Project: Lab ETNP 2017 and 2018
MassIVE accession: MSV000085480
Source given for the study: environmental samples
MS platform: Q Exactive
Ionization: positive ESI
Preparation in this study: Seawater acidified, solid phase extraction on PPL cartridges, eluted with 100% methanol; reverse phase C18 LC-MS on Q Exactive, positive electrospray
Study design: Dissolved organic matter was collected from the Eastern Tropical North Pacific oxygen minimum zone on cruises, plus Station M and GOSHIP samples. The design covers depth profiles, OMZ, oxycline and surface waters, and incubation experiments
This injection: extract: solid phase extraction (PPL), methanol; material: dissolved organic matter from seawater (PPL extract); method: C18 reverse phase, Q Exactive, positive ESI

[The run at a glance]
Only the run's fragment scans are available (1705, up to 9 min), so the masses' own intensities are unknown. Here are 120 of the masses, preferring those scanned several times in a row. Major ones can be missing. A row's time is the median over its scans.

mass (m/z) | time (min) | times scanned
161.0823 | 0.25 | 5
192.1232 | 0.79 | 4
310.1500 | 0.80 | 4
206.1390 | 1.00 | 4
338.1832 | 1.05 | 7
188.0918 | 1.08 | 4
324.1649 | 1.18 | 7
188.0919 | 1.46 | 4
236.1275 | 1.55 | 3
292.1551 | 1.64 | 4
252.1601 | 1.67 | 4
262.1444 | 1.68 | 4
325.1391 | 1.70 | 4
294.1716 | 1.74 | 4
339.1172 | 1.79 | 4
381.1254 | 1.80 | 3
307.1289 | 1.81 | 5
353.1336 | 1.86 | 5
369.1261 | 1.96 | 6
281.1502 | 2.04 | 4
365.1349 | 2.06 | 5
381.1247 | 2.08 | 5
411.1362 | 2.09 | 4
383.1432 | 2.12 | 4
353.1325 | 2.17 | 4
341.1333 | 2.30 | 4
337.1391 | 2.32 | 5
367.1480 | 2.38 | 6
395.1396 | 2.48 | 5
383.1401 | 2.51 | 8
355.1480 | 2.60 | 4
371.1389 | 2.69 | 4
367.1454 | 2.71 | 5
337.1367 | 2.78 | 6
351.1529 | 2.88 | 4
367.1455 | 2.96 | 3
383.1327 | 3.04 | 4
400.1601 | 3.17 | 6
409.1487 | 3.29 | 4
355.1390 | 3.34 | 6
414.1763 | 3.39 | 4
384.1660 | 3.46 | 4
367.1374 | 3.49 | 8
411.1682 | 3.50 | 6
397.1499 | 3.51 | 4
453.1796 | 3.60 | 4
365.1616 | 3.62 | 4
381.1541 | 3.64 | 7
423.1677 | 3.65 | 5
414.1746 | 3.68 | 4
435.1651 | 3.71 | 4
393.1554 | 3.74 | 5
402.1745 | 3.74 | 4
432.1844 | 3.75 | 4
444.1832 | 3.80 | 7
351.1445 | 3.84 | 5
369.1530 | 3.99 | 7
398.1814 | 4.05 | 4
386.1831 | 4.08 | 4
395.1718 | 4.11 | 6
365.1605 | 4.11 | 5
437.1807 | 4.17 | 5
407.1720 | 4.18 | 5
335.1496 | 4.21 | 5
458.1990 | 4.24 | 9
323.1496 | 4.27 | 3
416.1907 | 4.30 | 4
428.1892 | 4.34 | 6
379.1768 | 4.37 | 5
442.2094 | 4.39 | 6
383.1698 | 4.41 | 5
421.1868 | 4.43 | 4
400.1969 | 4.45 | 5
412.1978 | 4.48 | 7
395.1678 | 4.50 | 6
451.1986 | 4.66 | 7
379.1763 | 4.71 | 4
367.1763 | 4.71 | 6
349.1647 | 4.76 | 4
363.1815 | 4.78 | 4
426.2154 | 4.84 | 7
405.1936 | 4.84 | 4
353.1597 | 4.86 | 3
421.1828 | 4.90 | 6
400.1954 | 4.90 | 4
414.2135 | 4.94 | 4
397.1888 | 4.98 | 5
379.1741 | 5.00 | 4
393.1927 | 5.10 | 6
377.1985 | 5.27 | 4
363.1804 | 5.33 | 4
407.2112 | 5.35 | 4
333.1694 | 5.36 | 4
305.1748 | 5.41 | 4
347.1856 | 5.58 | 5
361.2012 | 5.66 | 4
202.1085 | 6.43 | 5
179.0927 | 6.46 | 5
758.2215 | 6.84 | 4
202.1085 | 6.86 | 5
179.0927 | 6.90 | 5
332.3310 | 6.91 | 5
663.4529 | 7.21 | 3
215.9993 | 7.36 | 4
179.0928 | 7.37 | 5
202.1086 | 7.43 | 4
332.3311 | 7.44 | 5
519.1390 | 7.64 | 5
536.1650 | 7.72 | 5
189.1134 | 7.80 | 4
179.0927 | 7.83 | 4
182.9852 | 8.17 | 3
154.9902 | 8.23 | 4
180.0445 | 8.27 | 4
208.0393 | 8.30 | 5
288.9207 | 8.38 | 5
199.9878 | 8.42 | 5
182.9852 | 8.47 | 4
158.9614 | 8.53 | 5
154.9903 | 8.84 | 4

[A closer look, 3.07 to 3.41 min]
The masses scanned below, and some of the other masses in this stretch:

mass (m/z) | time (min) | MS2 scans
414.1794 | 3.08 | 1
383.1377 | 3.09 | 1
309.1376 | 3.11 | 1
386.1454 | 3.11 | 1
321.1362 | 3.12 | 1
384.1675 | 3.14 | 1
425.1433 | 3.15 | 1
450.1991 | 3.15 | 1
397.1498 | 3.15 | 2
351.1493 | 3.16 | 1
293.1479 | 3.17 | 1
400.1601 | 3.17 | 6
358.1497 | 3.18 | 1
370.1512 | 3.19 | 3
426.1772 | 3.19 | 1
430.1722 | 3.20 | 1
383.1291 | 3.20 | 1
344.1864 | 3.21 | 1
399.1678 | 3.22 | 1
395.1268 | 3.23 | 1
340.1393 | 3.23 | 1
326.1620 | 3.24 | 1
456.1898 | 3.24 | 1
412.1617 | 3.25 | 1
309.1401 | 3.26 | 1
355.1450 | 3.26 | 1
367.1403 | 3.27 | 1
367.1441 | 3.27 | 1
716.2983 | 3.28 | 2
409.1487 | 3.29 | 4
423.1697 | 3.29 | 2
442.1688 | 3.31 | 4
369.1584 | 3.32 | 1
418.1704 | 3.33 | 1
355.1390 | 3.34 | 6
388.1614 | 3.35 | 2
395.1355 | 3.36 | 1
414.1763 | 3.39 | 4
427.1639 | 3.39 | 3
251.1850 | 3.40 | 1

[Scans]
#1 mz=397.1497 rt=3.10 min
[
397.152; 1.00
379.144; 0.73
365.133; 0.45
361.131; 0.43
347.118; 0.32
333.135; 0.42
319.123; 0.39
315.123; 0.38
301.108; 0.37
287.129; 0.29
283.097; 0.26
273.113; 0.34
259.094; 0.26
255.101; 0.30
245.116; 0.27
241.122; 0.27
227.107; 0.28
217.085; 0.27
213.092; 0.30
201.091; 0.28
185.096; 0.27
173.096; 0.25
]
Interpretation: Likely formula C19H24O9 ([M+H]+, ion C19H25O9+).
Assigned peaks: 173.096: C12H13O+ | 185.096: C13H13O+ | 201.091: C13H13O2+ | 213.092: C14H13O2+ | 227.107: C15H15O2+ | 241.122: C16H17O2+ | 245.116: C15H17O3+ | 255.101: C16H15O3+ | 273.113: C16H17O4+ | 283.097: C17H15O4+ | 287.129: C17H19O4+ | 301.108: C17H17O5+ | 315.123: C18H19O5+ | 333.135: C18H21O6+ (loss of CH2O2 + H2O) | 397.152: C19H25O9+ precursor

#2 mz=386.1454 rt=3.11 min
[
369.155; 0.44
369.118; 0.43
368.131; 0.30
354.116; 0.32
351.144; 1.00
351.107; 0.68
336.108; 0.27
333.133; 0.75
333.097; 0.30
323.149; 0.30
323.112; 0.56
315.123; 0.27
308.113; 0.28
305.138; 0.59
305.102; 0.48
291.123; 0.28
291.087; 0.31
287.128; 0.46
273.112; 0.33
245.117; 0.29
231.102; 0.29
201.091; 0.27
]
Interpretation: The ion is C17H24NO9+.
Assigned peaks: 201.091: C13H13O2+ | 231.102: C14H15O3+ | 245.117: C15H17O3+ | 273.112: C16H17O4+ | 291.087: C15H15O6+ | 291.123: C16H19O5+ (loss of CH5NO4) | 305.102: C16H17O6+ | 308.113: C15H18NO6+ (loss of C2H6O3) | 323.112: C16H19O7+ (loss of CH5NO2) | 333.097: C17H17O7+ (loss of 2 H2O + NH3) | 336.108: C16H18NO7+ | 351.107: C17H19O8+ (loss of H2O + NH3) | 369.118: C17H21O9+ (loss of NH3)

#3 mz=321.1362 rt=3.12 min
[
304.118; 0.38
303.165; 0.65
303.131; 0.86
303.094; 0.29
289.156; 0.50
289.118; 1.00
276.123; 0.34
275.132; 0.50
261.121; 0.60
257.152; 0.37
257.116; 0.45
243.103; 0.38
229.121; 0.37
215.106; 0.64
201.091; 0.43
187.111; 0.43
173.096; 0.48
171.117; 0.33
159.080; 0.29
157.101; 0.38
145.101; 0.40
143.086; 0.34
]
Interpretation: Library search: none. No formula scored well. Small ions: 171.117 C13H15+, 157.101 C12H13+, 145.101 C11H13+, 143.086 C11H11+.

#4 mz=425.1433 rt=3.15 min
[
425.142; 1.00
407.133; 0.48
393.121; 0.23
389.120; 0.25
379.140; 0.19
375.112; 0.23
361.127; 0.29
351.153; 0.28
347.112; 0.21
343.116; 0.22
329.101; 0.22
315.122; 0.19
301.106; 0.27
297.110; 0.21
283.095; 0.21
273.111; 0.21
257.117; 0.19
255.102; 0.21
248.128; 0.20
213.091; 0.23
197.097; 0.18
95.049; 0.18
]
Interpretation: Likely formula C20H24O10 ([M+H]+, ion C20H25O10+).
Assigned peaks: 95.049: C6H7O+ | 197.097: C14H13O+ | 213.091: C14H13O2+ | 255.102: C16H15O3+ | 257.117: C16H17O3+ | 301.106: C17H17O5+ | 315.122: C18H19O5+ | 329.101: C18H17O6+ | 347.112: C18H19O7+ (loss of C2H6O3) | 361.127: C19H21O7+ (loss of CH2O2 + H2O) | 379.140: C19H23O8+ (loss of CH2O2) | 407.133: C20H23O9+ (loss of H2O) | 425.142: C20H25O10+ precursor

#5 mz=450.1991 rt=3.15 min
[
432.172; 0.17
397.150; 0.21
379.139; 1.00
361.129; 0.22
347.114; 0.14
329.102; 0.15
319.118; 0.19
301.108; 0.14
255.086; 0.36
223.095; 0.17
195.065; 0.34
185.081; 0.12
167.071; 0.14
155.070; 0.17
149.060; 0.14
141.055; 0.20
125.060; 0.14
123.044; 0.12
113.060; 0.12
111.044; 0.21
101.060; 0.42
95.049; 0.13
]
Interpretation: Best ion formula, uncertain: C19H32NO11+. This scan alone may not settle the call.
Assigned peaks: 95.049: C6H7O+ | 101.060: C5H9O2+ | 111.044: C6H7O2+ | 113.060: C6H9O2+ | 123.044: C7H7O2+ | 125.060: C7H9O2+ | 141.055: C7H9O3+ | 149.060: C9H9O2+ | 155.070: C8H11O3+ | 167.071: C9H11O3+ | 185.081: C9H13O4+ | 195.065: C10H11O4+ | 255.086: C12H15O6+ | 301.108: C17H17O5+ | 319.118: C17H19O6+ | 361.129: C19H21O7+ | 379.139: C19H23O8+ | 397.150: C19H25O9+ (loss of 2 H2O + NH3)

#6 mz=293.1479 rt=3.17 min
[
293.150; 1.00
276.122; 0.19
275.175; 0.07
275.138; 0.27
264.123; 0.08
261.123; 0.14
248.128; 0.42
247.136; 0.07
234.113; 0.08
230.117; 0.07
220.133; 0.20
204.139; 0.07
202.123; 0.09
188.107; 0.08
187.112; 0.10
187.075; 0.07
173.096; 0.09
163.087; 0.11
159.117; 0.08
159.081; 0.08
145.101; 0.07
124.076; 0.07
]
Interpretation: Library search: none. No formula scored well. Precursor loses NH3 to 276.122, H2O to 275.138. Small ions: 159.117 C12H15+, 145.101 C11H13+, 124.076 C7H10NO+.

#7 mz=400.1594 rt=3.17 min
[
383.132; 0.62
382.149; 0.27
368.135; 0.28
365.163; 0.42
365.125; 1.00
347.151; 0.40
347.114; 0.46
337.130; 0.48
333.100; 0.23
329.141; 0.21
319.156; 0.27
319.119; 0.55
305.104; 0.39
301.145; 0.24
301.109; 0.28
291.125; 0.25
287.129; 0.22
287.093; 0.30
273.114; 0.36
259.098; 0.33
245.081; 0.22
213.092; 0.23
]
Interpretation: Best ion formula, uncertain: C18H26NO9+. This scan alone may not settle the call.

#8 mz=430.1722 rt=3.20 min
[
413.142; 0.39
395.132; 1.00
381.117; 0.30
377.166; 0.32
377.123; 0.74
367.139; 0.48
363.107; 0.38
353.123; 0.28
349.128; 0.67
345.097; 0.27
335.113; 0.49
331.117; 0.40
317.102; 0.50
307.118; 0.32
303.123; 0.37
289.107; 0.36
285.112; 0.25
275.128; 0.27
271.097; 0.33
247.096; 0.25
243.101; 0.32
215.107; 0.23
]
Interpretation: Likely formula C19H24O10 ([M+NH4]+, ion C19H28NO10+).
Assigned peaks: 215.107: C14H15O2+ | 247.096: C14H15O4+ | 271.097: C16H15O4+ | 275.128: C16H19O4+ | 285.112: C17H17O4+ | 289.107: C16H17O5+ | 303.123: C17H19O5+ | 307.118: C16H19O6+ | 317.102: C17H17O6+ | 331.117: C18H19O6+ | 335.113: C17H19O7+ | 345.097: C18H17O7+ | 349.128: C18H21O7+ | 353.123: C17H21O8+ (loss of C2H7NO2) | 363.107: C18H19O8+ | 367.139: C18H23O8+ (loss of CH5NO2) | 377.123: C19H21O8+ (loss of 2 H2O + NH3) | 381.117: C18H21O9+

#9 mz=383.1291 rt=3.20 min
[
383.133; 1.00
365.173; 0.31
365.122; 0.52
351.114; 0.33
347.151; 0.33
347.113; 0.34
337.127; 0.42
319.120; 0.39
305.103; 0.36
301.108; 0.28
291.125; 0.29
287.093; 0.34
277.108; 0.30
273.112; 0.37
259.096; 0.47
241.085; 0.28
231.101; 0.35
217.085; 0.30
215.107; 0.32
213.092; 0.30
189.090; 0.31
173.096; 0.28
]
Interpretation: Probably not a sample metabolite as such: calcium adduct ion, CaC18H28O4Cl+.

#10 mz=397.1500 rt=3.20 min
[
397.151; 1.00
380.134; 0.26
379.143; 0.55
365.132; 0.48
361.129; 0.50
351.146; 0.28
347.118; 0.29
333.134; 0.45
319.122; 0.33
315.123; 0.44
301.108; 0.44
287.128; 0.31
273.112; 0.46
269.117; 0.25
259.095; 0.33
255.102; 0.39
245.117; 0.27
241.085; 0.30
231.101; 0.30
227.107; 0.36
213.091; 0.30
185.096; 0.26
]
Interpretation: Likely formula C19H24O9 ([M+H]+, ion C19H25O9+).
Assigned peaks: 185.096: C13H13O+ | 213.091: C14H13O2+ | 227.107: C15H15O2+ | 231.101: C14H15O3+ | 245.117: C15H17O3+ | 255.102: C16H15O3+ | 269.117: C17H17O3+ | 273.112: C16H17O4+ | 287.128: C17H19O4+ | 301.108: C17H17O5+ | 315.123: C18H19O5+ | 333.134: C18H21O6+ (loss of CH2O2 + H2O) | 361.129: C19H21O7+ (loss of 2 H2O) | 397.151: C19H25O9+ precursor

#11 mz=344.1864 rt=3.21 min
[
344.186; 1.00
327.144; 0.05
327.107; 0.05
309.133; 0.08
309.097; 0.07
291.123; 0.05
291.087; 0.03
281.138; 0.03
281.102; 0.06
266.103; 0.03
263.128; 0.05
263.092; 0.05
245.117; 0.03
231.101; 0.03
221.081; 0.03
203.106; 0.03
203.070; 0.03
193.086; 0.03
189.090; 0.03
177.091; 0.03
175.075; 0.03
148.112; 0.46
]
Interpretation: Best ion formula, uncertain: C20H26NO4+.
Assigned peaks: 148.112: C10H14N+ | 175.075: C11H11O2+ | 177.091: C11H13O2+ | 189.090: C12H13O2+ | 193.086: C11H13O3+ | 203.070: C12H11O3+ | 203.106: C13H15O2+ | 221.081: C12H13O4+ | 231.101: C14H15O3+ | 245.117: C15H17O3+ (loss of C5H9NO) | 263.128: C15H19O4+ (loss of C5H7N) | 344.186: C20H26NO4+ precursor

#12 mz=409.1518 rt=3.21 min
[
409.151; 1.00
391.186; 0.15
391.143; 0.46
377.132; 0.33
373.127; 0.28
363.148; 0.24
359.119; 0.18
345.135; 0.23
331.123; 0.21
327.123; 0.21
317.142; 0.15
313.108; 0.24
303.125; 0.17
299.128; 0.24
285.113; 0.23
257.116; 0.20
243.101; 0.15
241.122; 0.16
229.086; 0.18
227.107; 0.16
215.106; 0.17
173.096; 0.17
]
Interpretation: Probably not a sample metabolite as such: calcium adduct ion, CaC16H32NO6Cl+.

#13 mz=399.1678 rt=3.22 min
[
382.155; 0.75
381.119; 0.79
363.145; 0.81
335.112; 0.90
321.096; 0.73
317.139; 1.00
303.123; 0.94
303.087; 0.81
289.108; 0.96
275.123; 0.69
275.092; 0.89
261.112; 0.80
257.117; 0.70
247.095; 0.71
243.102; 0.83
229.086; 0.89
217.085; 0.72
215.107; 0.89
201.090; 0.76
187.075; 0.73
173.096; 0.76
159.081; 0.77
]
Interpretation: Probably not a sample metabolite as such: calcium adduct ion, CaC18H31O7+.

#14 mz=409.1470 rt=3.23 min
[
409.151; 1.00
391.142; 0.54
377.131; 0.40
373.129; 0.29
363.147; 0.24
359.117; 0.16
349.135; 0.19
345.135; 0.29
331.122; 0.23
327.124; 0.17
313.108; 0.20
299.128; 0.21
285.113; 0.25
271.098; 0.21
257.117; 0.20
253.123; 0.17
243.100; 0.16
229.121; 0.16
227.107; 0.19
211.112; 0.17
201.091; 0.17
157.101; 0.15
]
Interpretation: The ion is C20H25O9+.
Assigned peaks: 157.101: C12H13+ | 201.091: C13H13O2+ | 211.112: C15H15O+ | 227.107: C15H15O2+ | 253.123: C17H17O2+ | 257.117: C16H17O3+ | 271.098: C16H15O4+ | 285.113: C17H17O4+ | 299.128: C18H19O4+ | 313.108: C18H17O5+ | 327.124: C19H19O5+ | 345.135: C19H21O6+ (loss of CH2O2 + H2O) | 373.129: C20H21O7+ (loss of 2 H2O) | 409.151: C20H25O9+ precursor

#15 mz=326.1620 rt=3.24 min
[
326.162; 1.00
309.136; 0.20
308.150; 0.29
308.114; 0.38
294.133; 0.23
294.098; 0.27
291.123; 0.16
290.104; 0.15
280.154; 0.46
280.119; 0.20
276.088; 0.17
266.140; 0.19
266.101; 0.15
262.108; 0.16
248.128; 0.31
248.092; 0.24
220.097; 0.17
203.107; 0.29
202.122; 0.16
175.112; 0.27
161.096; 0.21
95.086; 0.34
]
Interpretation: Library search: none. No formula scored well. Precursor loses NH3 to 309.136, H2O to 308.150, C2H6O to 280.119, C2H4O2 to 266.140. Small ions: 95.086 C7H11+.

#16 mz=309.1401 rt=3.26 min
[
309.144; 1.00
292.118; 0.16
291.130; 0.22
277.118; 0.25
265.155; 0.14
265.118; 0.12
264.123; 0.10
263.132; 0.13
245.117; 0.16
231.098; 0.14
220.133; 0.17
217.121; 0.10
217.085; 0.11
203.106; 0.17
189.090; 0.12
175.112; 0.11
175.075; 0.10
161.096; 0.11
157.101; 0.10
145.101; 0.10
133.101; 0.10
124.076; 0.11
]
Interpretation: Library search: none. No formula scored well. Precursor loses H2O to 291.130. Small ions: 157.101 C12H13+, 145.101 C11H13+, 124.076 C7H10NO+.

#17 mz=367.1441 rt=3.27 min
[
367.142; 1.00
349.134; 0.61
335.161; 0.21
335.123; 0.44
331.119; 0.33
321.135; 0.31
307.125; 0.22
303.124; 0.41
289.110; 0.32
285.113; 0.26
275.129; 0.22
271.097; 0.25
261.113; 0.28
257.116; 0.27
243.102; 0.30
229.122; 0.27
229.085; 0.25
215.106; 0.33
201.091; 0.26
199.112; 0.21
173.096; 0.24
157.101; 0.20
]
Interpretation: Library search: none. No formula scored well. Precursor loses H2O to 349.134. Small ions: 157.101 C12H13+.

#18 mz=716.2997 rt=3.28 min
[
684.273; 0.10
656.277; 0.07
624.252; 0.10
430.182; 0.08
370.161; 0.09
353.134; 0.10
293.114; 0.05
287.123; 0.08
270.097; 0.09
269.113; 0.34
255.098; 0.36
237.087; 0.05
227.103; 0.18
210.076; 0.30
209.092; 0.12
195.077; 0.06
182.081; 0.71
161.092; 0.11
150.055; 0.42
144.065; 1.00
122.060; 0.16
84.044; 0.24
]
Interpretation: Best ion formula, uncertain: C30H46N5O15+.
Assigned peaks: 84.044: C4H6NO+ | 122.060: C7H8NO+ | 144.065: C6H10NO3+ | 150.055: C8H8NO2+ | 161.092: C6H13N2O3+ | 182.081: C9H12NO3+ | 195.077: C9H11N2O3+ | 209.092: C10H13N2O3+ | 210.076: C10H12NO4+ | 227.103: C10H15N2O4+ | 237.087: C11H13N2O4+ | 255.098: C11H15N2O5+ | 269.113: C12H17N2O5+ | 270.097: C12H16NO6+ | 287.123: C12H19N2O6+ | 293.114: C14H17N2O5+ | 430.182: C18H28N3O9+ | 624.252: C27H38N5O12+ (loss of C3H8O3) | 656.277: C28H42N5O13+ (loss of C2H4O2) | 684.273: C29H42N5O14+ (loss of CH4O)

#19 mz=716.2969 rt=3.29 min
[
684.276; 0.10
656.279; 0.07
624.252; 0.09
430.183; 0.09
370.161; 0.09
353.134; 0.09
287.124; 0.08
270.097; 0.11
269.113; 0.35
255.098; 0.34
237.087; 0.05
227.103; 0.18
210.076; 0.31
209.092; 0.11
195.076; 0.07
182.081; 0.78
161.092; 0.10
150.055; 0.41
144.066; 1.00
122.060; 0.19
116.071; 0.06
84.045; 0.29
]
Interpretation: Best ion formula, uncertain: C30H46N5O15+.
Assigned peaks: 84.045: C4H6NO+ | 116.071: C5H10NO2+ | 122.060: C7H8NO+ | 144.066: C6H10NO3+ | 150.055: C8H8NO2+ | 161.092: C6H13N2O3+ | 182.081: C9H12NO3+ | 195.076: C9H11N2O3+ | 209.092: C10H13N2O3+ | 210.076: C10H12NO4+ | 227.103: C10H15N2O4+ | 237.087: C11H13N2O4+ | 255.098: C11H15N2O5+ | 269.113: C12H17N2O5+ | 270.097: C12H16NO6+ | 287.124: C12H19N2O6+ | 370.161: C16H24N3O7+ | 430.183: C18H28N3O9+ | 624.252: C27H38N5O12+ (loss of C3H8O3) | 656.279: C28H42N5O13+ (loss of C2H4O2)

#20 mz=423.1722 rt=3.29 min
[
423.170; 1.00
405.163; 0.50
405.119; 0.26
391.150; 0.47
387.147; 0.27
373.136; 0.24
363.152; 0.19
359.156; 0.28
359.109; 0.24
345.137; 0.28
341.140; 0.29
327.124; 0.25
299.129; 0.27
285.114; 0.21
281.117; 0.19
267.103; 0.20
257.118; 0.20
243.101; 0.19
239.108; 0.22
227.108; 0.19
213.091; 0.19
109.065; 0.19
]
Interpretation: Reads as metal adduct ion. This scan alone may not settle the call.

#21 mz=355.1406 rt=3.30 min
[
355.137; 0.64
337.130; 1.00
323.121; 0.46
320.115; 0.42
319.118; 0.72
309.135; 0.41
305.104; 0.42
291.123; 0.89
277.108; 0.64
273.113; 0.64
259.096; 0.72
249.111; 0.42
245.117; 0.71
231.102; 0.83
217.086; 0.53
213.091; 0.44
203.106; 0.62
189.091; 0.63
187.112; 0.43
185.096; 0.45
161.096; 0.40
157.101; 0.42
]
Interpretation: Likely formula C17H22O8 ([M+H]+, ion C17H23O8+).
Assigned peaks: 157.101: C12H13+ | 161.096: C11H13O+ | 185.096: C13H13O+ | 187.112: C13H15O+ | 189.091: C12H13O2+ | 203.106: C13H15O2+ | 213.091: C14H13O2+ | 217.086: C13H13O3+ | 231.102: C14H15O3+ | 245.117: C15H17O3+ | 259.096: C15H15O4+ | 273.113: C16H17O4+ | 291.123: C16H19O5+ (loss of CH2O2 + H2O) | 319.118: C17H19O6+ (loss of 2 H2O) | 355.137: C17H23O8+ precursor

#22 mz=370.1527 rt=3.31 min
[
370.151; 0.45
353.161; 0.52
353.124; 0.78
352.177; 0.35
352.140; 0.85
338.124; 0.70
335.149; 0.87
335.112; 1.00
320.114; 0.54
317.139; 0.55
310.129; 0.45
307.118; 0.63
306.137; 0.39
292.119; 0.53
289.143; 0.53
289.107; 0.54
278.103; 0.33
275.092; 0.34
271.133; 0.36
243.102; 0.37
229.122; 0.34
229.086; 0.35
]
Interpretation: Best ion formula, uncertain: C18H20N5O4+.
Assigned peaks: 229.086: C14H13O3+ | 229.122: C15H17O2+ | 243.102: C15H15O3+ | 275.092: C16H11N4O+ | 278.103: C15H12N5O+ (loss of C3H8O3) | 289.107: C17H13N4O+ | 289.143: C15H19N3O3+• | 292.119: C16H14N5O+ (loss of C2H6O3) | 307.118: C17H15N4O2+ (loss of CH5NO2) | 310.129: C16H16N5O2+ (loss of C2H4O2) | 320.114: C17H14N5O2+ | 338.124: C17H16N5O3+ (loss of CH4O) | 352.140: C18H18N5O3+ (loss of H2O) | 353.124: C18H17N4O4+ (loss of NH3) | 370.151: C18H20N5O4+ precursor

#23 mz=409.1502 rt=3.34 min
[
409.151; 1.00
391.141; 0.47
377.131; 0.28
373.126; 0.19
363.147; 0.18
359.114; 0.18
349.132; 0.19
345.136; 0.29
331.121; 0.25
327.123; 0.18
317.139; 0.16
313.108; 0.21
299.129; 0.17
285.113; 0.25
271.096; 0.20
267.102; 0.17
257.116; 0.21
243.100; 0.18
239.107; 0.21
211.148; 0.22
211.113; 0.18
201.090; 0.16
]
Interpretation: Likely formula C20H24O9 ([M+H]+, ion C20H25O9+).
Assigned peaks: 201.090: C13H13O2+ | 211.113: C15H15O+ | 211.148: C16H19+ | 239.107: C16H15O2+ | 257.116: C16H17O3+ | 267.102: C17H15O3+ | 271.096: C16H15O4+ | 285.113: C17H17O4+ | 299.129: C18H19O4+ | 313.108: C18H17O5+ | 317.139: C18H21O5+ (loss of C2H4O4) | 327.123: C19H19O5+ | 359.114: C19H19O7+ | 409.151: C20H25O9+ precursor

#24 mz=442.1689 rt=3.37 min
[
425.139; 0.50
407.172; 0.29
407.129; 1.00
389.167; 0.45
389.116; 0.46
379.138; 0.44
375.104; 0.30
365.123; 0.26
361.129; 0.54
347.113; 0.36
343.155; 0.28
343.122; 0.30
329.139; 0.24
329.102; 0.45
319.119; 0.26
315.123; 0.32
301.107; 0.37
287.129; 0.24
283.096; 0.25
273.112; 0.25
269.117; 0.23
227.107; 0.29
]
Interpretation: The ion is C20H28NO10+.
Assigned peaks: 227.107: C15H15O2+ | 269.117: C17H17O3+ | 273.112: C16H17O4+ | 283.096: C17H15O4+ | 287.129: C17H19O4+ | 301.107: C17H17O5+ | 315.123: C18H19O5+ | 319.119: C17H19O6+ | 329.102: C18H17O6+ | 329.139: C19H21O5+ | 347.113: C18H19O7+ | 361.129: C19H21O7+ | 365.123: C18H21O8+ (loss of C2H7NO2) | 379.138: C19H23O8+ (loss of CH5NO2) | 389.167: C17H27NO9+•

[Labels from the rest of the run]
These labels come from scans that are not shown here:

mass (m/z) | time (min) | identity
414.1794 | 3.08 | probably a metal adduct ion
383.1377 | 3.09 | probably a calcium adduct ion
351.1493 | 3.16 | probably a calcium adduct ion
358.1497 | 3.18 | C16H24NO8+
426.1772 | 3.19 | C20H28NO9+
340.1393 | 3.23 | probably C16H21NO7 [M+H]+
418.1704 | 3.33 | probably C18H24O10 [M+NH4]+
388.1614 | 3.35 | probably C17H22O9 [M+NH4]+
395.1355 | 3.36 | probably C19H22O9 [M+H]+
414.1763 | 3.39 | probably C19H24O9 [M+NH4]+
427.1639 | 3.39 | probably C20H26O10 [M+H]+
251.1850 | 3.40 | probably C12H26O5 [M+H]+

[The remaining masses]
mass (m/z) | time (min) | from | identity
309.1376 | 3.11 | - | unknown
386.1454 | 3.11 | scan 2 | C17H24NO9+
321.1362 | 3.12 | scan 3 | unknown
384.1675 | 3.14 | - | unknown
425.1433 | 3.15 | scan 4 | probably C20H24O10 [M+H]+
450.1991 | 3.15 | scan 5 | tentatively C19H32NO11+
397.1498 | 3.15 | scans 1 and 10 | probably C19H24O9 [M+H]+
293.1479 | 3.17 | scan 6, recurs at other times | unknown (perhaps background, or a peak's tail)
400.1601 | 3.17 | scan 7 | tentatively C18H26NO9+
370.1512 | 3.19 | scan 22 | tentatively C18H20N5O4+
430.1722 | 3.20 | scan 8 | probably C19H24O10 [M+NH4]+
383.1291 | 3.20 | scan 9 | probably a calcium adduct ion
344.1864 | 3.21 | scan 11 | tentatively C20H26NO4+
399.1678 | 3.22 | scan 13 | probably a calcium adduct ion
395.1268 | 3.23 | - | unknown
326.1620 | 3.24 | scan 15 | unknown
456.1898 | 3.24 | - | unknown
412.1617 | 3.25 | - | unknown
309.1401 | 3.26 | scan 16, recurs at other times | unknown (perhaps background, or a peak's tail)
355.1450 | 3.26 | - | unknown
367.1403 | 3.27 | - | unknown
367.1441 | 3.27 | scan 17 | unknown
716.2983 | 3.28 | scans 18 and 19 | tentatively C30H46N5O15+
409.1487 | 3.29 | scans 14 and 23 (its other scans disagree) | probably C20H24O9 [M+H]+
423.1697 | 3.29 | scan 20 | probably a metal adduct ion
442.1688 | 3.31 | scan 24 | C20H28NO10+
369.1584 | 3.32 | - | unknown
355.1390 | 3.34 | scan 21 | probably C17H22O8 [M+H]+